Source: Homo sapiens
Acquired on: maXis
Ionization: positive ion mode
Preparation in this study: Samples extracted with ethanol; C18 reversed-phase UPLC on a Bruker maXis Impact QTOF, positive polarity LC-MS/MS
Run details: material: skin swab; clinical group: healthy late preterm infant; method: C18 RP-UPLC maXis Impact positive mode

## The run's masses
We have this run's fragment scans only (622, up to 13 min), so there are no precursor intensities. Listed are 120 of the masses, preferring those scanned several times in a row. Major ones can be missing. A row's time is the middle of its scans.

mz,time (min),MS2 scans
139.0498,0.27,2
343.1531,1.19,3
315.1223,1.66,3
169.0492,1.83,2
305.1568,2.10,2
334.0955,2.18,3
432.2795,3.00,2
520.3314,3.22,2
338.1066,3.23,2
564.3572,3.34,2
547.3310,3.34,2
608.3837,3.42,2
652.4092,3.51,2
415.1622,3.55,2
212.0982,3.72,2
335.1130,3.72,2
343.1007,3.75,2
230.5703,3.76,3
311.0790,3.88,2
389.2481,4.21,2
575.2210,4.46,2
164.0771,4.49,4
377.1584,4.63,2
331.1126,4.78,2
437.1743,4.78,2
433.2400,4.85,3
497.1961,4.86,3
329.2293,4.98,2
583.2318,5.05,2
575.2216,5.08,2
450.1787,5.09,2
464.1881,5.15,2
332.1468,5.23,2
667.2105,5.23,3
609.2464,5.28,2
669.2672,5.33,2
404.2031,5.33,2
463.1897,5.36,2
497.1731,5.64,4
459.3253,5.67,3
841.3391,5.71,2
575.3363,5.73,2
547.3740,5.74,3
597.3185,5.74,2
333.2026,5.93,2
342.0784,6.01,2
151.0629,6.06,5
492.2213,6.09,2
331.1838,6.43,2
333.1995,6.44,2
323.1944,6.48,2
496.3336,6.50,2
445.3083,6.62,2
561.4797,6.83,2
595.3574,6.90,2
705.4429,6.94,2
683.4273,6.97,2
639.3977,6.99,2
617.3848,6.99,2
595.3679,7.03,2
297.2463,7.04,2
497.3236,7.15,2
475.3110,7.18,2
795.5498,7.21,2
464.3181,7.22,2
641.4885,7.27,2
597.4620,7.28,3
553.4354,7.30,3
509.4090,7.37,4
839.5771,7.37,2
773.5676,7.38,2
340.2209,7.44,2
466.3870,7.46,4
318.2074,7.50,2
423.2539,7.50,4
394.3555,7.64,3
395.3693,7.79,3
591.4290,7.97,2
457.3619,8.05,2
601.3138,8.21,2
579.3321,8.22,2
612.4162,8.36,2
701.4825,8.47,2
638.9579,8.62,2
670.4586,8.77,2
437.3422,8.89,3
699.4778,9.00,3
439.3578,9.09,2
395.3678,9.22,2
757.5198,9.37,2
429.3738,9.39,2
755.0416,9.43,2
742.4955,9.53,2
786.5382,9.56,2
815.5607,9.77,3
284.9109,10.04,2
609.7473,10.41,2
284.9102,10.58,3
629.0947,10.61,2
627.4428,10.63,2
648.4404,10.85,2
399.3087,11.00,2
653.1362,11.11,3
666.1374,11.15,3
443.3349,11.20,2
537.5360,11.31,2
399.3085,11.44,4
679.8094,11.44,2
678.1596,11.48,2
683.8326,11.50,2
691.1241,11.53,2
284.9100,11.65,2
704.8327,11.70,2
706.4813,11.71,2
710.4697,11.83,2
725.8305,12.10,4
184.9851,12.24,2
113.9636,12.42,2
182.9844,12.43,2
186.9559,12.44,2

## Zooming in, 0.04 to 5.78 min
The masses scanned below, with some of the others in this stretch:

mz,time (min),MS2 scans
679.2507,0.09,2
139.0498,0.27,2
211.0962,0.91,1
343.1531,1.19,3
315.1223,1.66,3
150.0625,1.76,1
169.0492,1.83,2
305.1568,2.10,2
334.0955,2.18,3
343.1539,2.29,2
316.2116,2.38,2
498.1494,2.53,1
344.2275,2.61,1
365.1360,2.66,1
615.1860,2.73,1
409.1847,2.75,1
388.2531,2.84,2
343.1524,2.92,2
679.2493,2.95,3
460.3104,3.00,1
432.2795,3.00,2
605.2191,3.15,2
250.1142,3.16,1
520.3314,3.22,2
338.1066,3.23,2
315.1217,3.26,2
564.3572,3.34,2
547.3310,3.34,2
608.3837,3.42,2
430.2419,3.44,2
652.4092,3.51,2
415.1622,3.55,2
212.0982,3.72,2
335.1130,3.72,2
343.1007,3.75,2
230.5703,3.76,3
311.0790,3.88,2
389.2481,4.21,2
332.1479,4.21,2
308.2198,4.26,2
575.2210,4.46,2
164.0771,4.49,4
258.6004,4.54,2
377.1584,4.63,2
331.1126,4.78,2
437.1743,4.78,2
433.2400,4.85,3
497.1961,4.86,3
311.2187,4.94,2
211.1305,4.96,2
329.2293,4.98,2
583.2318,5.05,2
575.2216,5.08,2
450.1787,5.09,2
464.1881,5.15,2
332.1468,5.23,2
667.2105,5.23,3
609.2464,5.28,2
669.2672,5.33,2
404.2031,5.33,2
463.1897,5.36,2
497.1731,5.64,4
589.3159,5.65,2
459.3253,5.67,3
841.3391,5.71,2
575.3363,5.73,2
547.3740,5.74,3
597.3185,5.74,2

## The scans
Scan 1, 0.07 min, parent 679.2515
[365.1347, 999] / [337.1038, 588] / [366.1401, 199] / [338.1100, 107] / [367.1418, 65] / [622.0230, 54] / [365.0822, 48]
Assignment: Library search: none. Ranked ion formulas (unconfirmed): C40H39O10+, score 0.12.

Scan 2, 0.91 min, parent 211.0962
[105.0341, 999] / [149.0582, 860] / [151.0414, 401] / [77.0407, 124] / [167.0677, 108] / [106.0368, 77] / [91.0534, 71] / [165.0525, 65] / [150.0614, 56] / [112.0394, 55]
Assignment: Likely 2-(2-Hydroxyethoxy)ethyl benzoate, O=C(OCCOCCO)c1ccccc1 (C11H14O4, [M+H]+). Estimated probability 0.73. Class: Benzene and substituted derivatives. This scan alone may not settle the call.
Structure candidates for C11H14O4 [M+H]+, most likely first: 2-(2-Hydroxyethoxy)ethyl benzoate, O=C(OCCOCCO)c1ccccc1 73% | something else 27%
Peak formulas, by exact mass: m/z 149.0582 C9H9O2+ (*CCOC(=O)c1ccccc1) | m/z 105.0341 C7H5O+ benzoyl | m/z 91.0534 C7H7+

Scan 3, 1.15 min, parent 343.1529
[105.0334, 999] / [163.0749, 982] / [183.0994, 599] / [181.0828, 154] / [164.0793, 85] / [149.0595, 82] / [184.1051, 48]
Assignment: [M+H]+ of C20H22O5; a weak lead is Di(propylene glycol) dibenzoate, CC(COCC(C)OC(=O)c1ccccc1)OC(=O)c1ccccc1 or something close to it. Estimated probability 0.62.
Structure candidates for C20H22O5 [M+H]+, most likely first: Di(propylene glycol) dibenzoate, CC(COCC(C)OC(=O)c1ccccc1)OC(=O)c1ccccc1 31% | 2-(2-benzoyloxypropoxy)propyl benzoate, CC(COC(=O)c1ccccc1)OCC(C)OC(=O)c1ccccc1 20% | 3-(3-benzoyloxypropoxy)propyl benzoate, O=C(OCCCOCCCOC(=O)c1ccccc1)c1ccccc1 10% | 3-(2-benzoyloxypropoxy)propyl benzoate, CC(COCCCOC(=O)c1ccccc1)OC(=O)c1ccccc1 4% | something else 35%
Peak formulas, by exact mass: m/z 163.0749 C10H11O2+ | m/z 149.0595 C9H9O2+ | m/z 105.0334 C7H5O+

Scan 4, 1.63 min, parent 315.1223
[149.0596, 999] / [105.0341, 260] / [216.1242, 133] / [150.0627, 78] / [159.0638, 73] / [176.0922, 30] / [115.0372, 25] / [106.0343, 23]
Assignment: Tentatively Diethylene glycol dibenzoate, O=C(OCCOCCOC(=O)c1ccccc1)c1ccccc1 (C18H18O5, [M+H]+). Estimated probability 0.55.
Structure candidates for C18H18O5 [M+H]+, most likely first: Diethylene glycol dibenzoate, O=C(OCCOCCOC(=O)c1ccccc1)c1ccccc1 55% | something else 45%
Peak formulas, by exact mass: m/z 159.0638 C7H11O4+ | m/z 149.0596 C9H9O2+ | m/z 105.0341 C7H5O+

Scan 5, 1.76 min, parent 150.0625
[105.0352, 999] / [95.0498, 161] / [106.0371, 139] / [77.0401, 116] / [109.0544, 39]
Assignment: The ion is C9H9O2+. The selected precursor is its M+1 isotope peak. Estimated probability 0.96.

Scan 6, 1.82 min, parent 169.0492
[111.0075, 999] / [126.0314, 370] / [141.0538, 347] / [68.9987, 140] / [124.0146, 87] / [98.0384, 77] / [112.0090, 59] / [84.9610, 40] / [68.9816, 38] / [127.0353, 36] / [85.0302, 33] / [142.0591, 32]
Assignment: Tentatively 2,6-Dimethoxyquinone, COC1=CC(=O)C=C(OC)C1=O (C8H8O4, [M+H]+). Estimated probability 0.60.
Structure candidates for C8H8O4 [M+H]+, most likely first: 2,6-Dimethoxyquinone, COC1=CC(=O)C=C(OC)C1=O 60% | 2,5-Dimethoxy-1,4-benzoquinone, COC1=CC(=O)C(OC)=CC1=O 14% | 4,5-dimethoxycyclohexa-3,5-diene-1,2-dione, COC1=CC(=O)C(=O)C=C1OC 5% | 3,5-dimethoxycyclohexa-3,5-diene-1,2-dione, COC1=CC(=O)C(=O)C(OC)=C1 4% | something else 17%
Peak formulas, by exact mass: m/z 141.0538 C7H9O3+ loss of CO | m/z 111.0075 C5H3O3+ loss of C3H6O | m/z 68.9987 C3HO2+

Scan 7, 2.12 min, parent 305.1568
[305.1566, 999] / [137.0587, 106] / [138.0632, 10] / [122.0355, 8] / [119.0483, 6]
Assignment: Likely Hexaethylene glycol, OCCOCCOCCOCCOCCOCCO (C12H26O7, [M+Na]+). This ion alone may not settle the call. Estimated probability 0.80.

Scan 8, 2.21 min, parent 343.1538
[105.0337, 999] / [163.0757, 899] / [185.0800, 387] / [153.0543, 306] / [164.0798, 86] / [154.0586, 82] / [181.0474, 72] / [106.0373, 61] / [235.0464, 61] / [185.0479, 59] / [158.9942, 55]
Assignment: Tentatively Di(propylene glycol) dibenzoate, CC(COCC(C)OC(=O)c1ccccc1)OC(=O)c1ccccc1 (C20H22O5, [M+H]+). Estimated probability 0.58. Class: Benzene and substituted derivatives.
Structure candidates for C20H22O5 [M+H]+, most likely first: Di(propylene glycol) dibenzoate, CC(COCC(C)OC(=O)c1ccccc1)OC(=O)c1ccccc1 58% | 2-(2-benzoyloxypropoxy)propyl benzoate, CC(COC(=O)c1ccccc1)OCC(C)OC(=O)c1ccccc1 11% | 3-(3-benzoyloxypropoxy)propyl benzoate, O=C(OCCCOCCCOC(=O)c1ccccc1)c1ccccc1 10% | 2-(1-benzoyloxypropan-2-yloxy)propyl benzoate, CC(COC(=O)c1ccccc1)OC(C)COC(=O)c1ccccc1 9% | something else 12%
Peak formulas, by exact mass: m/z 185.0800 C9H13O4+ | m/z 163.0757 C10H11O2+ | m/z 153.0543 C8H9O3+ | m/z 105.0337 C7H5O+

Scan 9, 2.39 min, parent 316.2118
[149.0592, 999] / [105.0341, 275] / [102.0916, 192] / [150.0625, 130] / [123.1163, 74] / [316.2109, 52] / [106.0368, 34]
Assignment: Ion C16H30NO5+, likely [M+H]+ of C16H29NO5; structure open. This scan alone may not settle the call. Estimated probability 0.83.
Structure candidates for C16H29NO5 [M+H]+, most likely first: COC(=O)CCC(=O)OCCN1C(C)(C)CC(O)CC1(C)C 9% | CC1(C)CC(OC(=O)CCCC(=O)O)CC(C)(C)N1CCO (in silico) 3% | something else 88%
Peak formulas, by exact mass: m/z 316.2109 precursor | m/z 149.0592 C9H9O2+ | m/z 123.1163 C9H15+ | m/z 105.0341 C7H5O+ | m/z 102.0916 C5H12NO+

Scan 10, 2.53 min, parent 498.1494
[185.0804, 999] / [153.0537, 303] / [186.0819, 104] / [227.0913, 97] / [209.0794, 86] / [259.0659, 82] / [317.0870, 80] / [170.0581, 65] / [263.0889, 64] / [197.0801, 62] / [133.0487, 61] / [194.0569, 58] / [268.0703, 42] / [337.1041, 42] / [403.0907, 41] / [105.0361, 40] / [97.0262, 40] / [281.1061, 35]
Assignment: Ion formula probably C19H29N3NaO9S+. This ion alone may not settle the call. Estimated probability 0.87.
Peak formulas, by exact mass: m/z 259.0659 C11H15O5S+ | m/z 133.0487 C5H9O4+ | m/z 105.0361 C4H9OS+

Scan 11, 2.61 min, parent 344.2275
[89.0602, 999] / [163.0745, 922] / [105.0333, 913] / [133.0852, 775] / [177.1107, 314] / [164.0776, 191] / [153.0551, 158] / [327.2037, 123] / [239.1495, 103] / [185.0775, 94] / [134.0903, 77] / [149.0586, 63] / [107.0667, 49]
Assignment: Likely heptaethylene glycol, OCCOCCOCCOCCOCCOCCOCCO (C14H30O8, [M+NH4]+). Estimated probability 0.88.
Structure candidates for C14H30O8 [M+NH4]+, most likely first: heptaethylene glycol, OCCOCCOCCOCCOCCOCCOCCO 88% | something else 12%
Peak formulas, by exact mass: m/z 327.2037 C14H31O8+ loss of NH3 | m/z 239.1495 C10H23O6+ (*OCCOCCOCCOCCOCCO) | m/z 177.1107 C8H17O4+ (*CCOCCOCCOCCO) | m/z 163.0745 C10H11O2+ | m/z 153.0551 C8H9O3+ | m/z 149.0586 C9H9O2+ | m/z 133.0852 C6H13O3+ (*CCOCCOCCO) | m/z 105.0333 C7H5O+ | m/z 89.0602 C4H9O2+ (*CCOCCO)

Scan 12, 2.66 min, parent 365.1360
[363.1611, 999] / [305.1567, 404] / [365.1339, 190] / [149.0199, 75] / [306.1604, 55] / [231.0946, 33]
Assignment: Ion formula probably C20H22NaO5+. This ion alone may not settle the call. Much of the strong signal is not assigned to this ion.

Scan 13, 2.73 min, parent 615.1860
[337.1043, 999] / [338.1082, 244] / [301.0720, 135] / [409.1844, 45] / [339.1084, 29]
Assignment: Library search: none. Ranked ion formulas (unconfirmed): C34H31O11+, score 0.15.

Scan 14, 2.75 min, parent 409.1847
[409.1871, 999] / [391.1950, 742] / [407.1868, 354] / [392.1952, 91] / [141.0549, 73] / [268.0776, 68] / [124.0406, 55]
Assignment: Ion formula probably C19H30NaO8+. This scan alone may not settle the call. Much of the strong signal is not assigned to this ion.

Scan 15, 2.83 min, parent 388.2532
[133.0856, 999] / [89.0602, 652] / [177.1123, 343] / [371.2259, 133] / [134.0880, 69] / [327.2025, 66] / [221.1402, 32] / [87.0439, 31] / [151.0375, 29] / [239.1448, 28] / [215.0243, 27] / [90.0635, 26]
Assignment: Likely Octaethylene glycol, OCCOCCOCCOCCOCCOCCOCCOCCO (C16H34O9, [M+NH4]+). Estimated probability 0.89. Class: Organooxygen compounds.
Structure candidates for C16H34O9 [M+NH4]+, most likely first: Octaethylene glycol, OCCOCCOCCOCCOCCOCCOCCOCCO 89% | something else 11%
Peak formulas, by exact mass: m/z 371.2259 C16H35O9+ loss of NH3 | m/z 327.2025 C14H31O8+ (*OCCOCCOCCOCCOCCOCCOCCO) | m/z 177.1123 C8H17O4+ (*CCOCCOCCOCCO) | m/z 133.0856 C6H13O3+ (*CCOCCOCCO) | m/z 89.0602 C4H9O2+ (*CCOCCO)

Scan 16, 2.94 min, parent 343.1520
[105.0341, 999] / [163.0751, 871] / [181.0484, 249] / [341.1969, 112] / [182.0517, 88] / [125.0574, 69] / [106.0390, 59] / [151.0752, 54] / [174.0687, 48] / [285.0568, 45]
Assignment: Tentatively Di(propylene glycol) dibenzoate, CC(COCC(C)OC(=O)c1ccccc1)OC(=O)c1ccccc1 (C20H22O5, [M+H]+). Estimated probability 0.58. Class: Benzene and substituted derivatives.
Structure candidates for C20H22O5 [M+H]+, most likely first: Di(propylene glycol) dibenzoate, CC(COCC(C)OC(=O)c1ccccc1)OC(=O)c1ccccc1 58% | 2-(2-benzoyloxypropoxy)propyl benzoate, CC(COC(=O)c1ccccc1)OCC(C)OC(=O)c1ccccc1 11% | 3-(3-benzoyloxypropoxy)propyl benzoate, O=C(OCCCOCCCOC(=O)c1ccccc1)c1ccccc1 10% | 2-(1-benzoyloxypropan-2-yloxy)propyl benzoate, CC(COC(=O)c1ccccc1)OC(C)COC(=O)c1ccccc1 9% | something else 12%
Peak formulas, by exact mass: m/z 181.0484 C9H9O4+ | m/z 163.0751 C10H11O2+ | m/z 151.0752 C9H11O2+ | m/z 105.0341 C7H5O+

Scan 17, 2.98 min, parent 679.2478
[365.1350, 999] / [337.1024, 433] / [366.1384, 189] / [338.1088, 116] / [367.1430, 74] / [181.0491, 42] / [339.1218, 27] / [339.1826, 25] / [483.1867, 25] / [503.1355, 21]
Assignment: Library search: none. Ranked ion formulas (unconfirmed): C29H43O18+, score 0.31.

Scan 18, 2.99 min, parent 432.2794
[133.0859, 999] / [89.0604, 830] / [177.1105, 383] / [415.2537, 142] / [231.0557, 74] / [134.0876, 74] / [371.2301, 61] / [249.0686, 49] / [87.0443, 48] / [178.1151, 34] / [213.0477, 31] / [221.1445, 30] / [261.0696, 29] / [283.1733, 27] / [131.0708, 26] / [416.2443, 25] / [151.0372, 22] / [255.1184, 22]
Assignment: Likely Nonaethylene glycol, OCCOCCOCCOCCOCCOCCOCCOCCOCCO (C18H38O10, [M+NH4]+). Estimated probability 0.87. Class: Organooxygen compounds.
Structure candidates for C18H38O10 [M+NH4]+, most likely first: Nonaethylene glycol, OCCOCCOCCOCCOCCOCCOCCOCCOCCO 87% | something else 13%
Peak formulas, by exact mass: m/z 415.2537 C18H39O10+ loss of NH3 | m/z 371.2301 C16H35O9+ (*OCCOCCOCCOCCOCCOCCOCCOCCO) | m/z 177.1105 C8H17O4+ (*CCOCCOCCOCCO) | m/z 133.0859 C6H13O3+ (*CCOCCOCCO) | m/z 89.0604 C4H9O2+ (*CCOCCO) | m/z 87.0443 C4H7O2+

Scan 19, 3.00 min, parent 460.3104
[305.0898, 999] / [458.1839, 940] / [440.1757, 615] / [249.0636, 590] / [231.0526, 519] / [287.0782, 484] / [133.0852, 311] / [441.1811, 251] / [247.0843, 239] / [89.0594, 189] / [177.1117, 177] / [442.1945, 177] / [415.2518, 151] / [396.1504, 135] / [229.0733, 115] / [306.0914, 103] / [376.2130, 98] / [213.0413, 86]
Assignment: Ion formula probably C20H46NO10+. This scan alone may not settle the call. Much of the strong signal is not assigned to this ion.

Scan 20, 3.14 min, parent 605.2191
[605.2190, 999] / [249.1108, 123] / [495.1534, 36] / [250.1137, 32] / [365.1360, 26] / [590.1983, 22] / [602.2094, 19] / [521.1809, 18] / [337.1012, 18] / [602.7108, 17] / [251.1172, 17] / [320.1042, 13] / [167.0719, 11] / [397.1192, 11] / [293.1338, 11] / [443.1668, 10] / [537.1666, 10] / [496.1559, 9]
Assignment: [M+Na]+ of C28H38O13; a weak lead is COc1cc(C2c3c(cc(OC)c(OC)c3O)CC(CO)C2COC2OC(CO)C(O)C(O)C2O)cc(OC)c1O or something close to it. Estimated probability 0.52.
Peak formulas, by exact mass: m/z 443.1668 C22H28NaO8+ | m/z 365.1360 C20H22NaO5+ | m/z 337.1012 C9H21O13+ | m/z 167.0719 C9H11O3+

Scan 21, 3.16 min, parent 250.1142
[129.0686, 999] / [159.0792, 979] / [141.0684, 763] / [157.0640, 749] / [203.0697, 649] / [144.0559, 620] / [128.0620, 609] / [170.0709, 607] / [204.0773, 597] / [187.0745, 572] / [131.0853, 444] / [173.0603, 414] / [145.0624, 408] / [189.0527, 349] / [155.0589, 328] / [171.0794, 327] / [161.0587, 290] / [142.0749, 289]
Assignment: Ion formula probably C14H17O4+. The selected precursor is its M+1 isotope peak. Estimated probability 0.68.

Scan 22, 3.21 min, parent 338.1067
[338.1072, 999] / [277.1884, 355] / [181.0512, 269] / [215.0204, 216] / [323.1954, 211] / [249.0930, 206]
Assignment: Ion formula probably C18H18NaO5+. The selected precursor is its M+1 isotope peak.

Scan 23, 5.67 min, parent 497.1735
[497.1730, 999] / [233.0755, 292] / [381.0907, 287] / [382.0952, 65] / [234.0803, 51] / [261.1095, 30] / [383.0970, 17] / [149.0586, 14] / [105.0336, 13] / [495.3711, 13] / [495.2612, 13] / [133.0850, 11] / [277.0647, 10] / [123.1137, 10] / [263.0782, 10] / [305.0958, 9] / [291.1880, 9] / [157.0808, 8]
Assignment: The ion is C25H30NaO9+. This scan alone may not settle the call.

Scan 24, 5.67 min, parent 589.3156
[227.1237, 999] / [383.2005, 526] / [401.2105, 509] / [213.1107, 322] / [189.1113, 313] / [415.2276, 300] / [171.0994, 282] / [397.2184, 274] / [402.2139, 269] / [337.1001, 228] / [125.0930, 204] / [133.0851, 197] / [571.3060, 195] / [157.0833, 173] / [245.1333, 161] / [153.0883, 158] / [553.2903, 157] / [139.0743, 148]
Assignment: Ion formula probably C29H49O12+. This scan alone may not settle the call. Much of the strong signal is not assigned to this ion.

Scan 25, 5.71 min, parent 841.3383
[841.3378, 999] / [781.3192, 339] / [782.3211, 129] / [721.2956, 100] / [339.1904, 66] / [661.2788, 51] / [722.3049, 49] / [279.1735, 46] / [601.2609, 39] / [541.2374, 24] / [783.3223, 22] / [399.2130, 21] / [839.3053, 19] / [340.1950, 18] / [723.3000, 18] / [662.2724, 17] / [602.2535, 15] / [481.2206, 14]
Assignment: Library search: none. Formula: undetermined. Mass differences fit C2H4O2 to 781.3192, C6H12O6 to 661.2788.

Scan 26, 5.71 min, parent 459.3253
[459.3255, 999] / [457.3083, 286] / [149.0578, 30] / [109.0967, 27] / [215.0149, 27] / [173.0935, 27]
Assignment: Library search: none. Ranked ion formulas (unconfirmed): C24H47N2O4S+, score 0.14.

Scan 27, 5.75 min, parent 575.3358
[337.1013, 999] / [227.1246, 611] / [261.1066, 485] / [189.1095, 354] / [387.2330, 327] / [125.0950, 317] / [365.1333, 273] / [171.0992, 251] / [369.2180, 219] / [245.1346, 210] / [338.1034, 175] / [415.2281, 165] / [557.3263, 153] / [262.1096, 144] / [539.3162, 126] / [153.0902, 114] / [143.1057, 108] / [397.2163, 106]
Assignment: Ion formula probably C29H51O11+. Much of the strong signal is not assigned to this ion.

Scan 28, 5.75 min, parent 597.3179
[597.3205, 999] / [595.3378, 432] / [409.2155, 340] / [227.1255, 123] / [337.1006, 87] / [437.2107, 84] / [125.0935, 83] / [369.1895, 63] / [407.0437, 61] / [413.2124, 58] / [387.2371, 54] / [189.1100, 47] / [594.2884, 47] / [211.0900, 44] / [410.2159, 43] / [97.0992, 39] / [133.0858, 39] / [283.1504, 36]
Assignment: The ion is C29H50NaO11+.

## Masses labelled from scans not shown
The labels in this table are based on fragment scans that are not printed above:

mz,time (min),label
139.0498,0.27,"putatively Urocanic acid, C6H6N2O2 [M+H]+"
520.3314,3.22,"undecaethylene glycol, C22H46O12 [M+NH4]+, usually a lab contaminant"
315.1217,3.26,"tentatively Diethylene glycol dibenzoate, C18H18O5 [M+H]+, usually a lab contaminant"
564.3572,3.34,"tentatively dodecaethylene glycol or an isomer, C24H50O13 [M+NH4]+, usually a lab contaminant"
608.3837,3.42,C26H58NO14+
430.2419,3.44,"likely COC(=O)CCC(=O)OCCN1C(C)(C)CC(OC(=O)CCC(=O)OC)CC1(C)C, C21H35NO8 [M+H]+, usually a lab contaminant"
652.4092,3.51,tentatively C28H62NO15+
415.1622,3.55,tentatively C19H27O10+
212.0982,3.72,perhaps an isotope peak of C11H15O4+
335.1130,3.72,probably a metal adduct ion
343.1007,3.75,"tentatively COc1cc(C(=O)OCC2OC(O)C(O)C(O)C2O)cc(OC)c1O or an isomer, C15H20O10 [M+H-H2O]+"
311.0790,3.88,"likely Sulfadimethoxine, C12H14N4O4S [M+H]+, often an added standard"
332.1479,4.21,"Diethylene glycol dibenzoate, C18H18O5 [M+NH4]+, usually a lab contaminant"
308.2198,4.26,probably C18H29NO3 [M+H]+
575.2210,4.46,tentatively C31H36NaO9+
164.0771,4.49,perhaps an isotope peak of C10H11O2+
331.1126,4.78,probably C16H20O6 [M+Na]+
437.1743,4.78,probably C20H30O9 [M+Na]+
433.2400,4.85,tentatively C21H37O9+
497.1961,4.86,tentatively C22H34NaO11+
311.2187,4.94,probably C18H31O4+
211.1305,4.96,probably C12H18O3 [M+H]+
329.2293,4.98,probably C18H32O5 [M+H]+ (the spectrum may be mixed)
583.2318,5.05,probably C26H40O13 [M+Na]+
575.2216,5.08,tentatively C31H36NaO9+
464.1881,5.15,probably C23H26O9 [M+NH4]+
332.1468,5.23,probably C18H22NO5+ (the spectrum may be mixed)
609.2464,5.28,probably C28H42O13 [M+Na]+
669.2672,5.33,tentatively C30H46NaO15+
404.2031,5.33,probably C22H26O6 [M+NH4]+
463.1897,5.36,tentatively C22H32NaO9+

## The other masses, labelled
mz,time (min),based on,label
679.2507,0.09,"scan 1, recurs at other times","no label (perhaps background, or a peak's tail)"
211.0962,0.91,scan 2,"likely 2-(2-Hydroxyethoxy)ethyl benzoate, C11H14O4 [M+H]+, usually a lab contaminant"
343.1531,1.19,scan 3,"tentatively Di(propylene glycol) dibenzoate or an isomer, C20H22O5 [M+H]+, usually a lab contaminant"
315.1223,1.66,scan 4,"tentatively Diethylene glycol dibenzoate, C18H18O5 [M+H]+, usually a lab contaminant"
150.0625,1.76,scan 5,perhaps an isotope peak of C9H9O2+
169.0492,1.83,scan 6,"tentatively 2,6-Dimethoxyquinone, C8H8O4 [M+H]+"
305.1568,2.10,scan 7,"likely Hexaethylene glycol, C12H26O7 [M+Na]+, usually a lab contaminant"
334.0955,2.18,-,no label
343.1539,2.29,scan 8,"tentatively Di(propylene glycol) dibenzoate, C20H22O5 [M+H]+, usually a lab contaminant"
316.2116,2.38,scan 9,probably C16H29NO5 [M+H]+
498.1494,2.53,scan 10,tentatively C19H29N3NaO9S+
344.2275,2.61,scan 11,"likely heptaethylene glycol, C14H30O8 [M+NH4]+, usually a lab contaminant"
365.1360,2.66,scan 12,tentatively C20H22NaO5+ (the spectrum may be mixed)
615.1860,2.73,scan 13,no label
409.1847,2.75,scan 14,tentatively C19H30NaO8+ (the spectrum may be mixed)
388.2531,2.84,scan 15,"likely Octaethylene glycol, C16H34O9 [M+NH4]+, usually a lab contaminant"
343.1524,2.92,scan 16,"tentatively Di(propylene glycol) dibenzoate, C20H22O5 [M+H]+, usually a lab contaminant"
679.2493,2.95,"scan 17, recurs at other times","no label (perhaps background, or a peak's tail)"
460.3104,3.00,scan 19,tentatively C20H46NO10+ (the spectrum may be mixed)
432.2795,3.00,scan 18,"likely Nonaethylene glycol, C18H38O10 [M+NH4]+, usually a lab contaminant"
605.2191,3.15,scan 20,"tentatively COc1cc(C2c3c(cc(OC)c(OC)c3O)CC(CO)C2COC2OC(CO)C(O)C(O)C2O)cc(OC)c1O or an isomer, C28H38O13 [M+Na]+"
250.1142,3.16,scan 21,perhaps an isotope peak of C14H17O4+
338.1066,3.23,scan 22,perhaps an isotope peak of C18H18NaO5+
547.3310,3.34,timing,"probably [M+H]+ of the molecule that gives 564.3572 (tentatively dodecaethylene glycol or an isomer), usually a lab contaminant"
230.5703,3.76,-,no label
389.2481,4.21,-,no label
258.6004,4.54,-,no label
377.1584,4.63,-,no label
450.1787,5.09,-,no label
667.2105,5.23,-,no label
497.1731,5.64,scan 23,probably C25H30NaO9+
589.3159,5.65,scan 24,tentatively C29H49O12+ (the spectrum may be mixed)
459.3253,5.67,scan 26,no label
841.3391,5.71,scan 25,no label
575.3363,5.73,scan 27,tentatively C29H51O11+ (the spectrum may be mixed)
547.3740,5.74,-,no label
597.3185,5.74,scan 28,probably C29H50NaO11+

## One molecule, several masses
- At 3.34 min, 2 masses probably come from one molecule, tentatively dodecaethylene glycol or an isomer (C24H50O13), usually a lab contaminant: 564.3572 [M+NH4]+ and 547.3310 [M+H]+.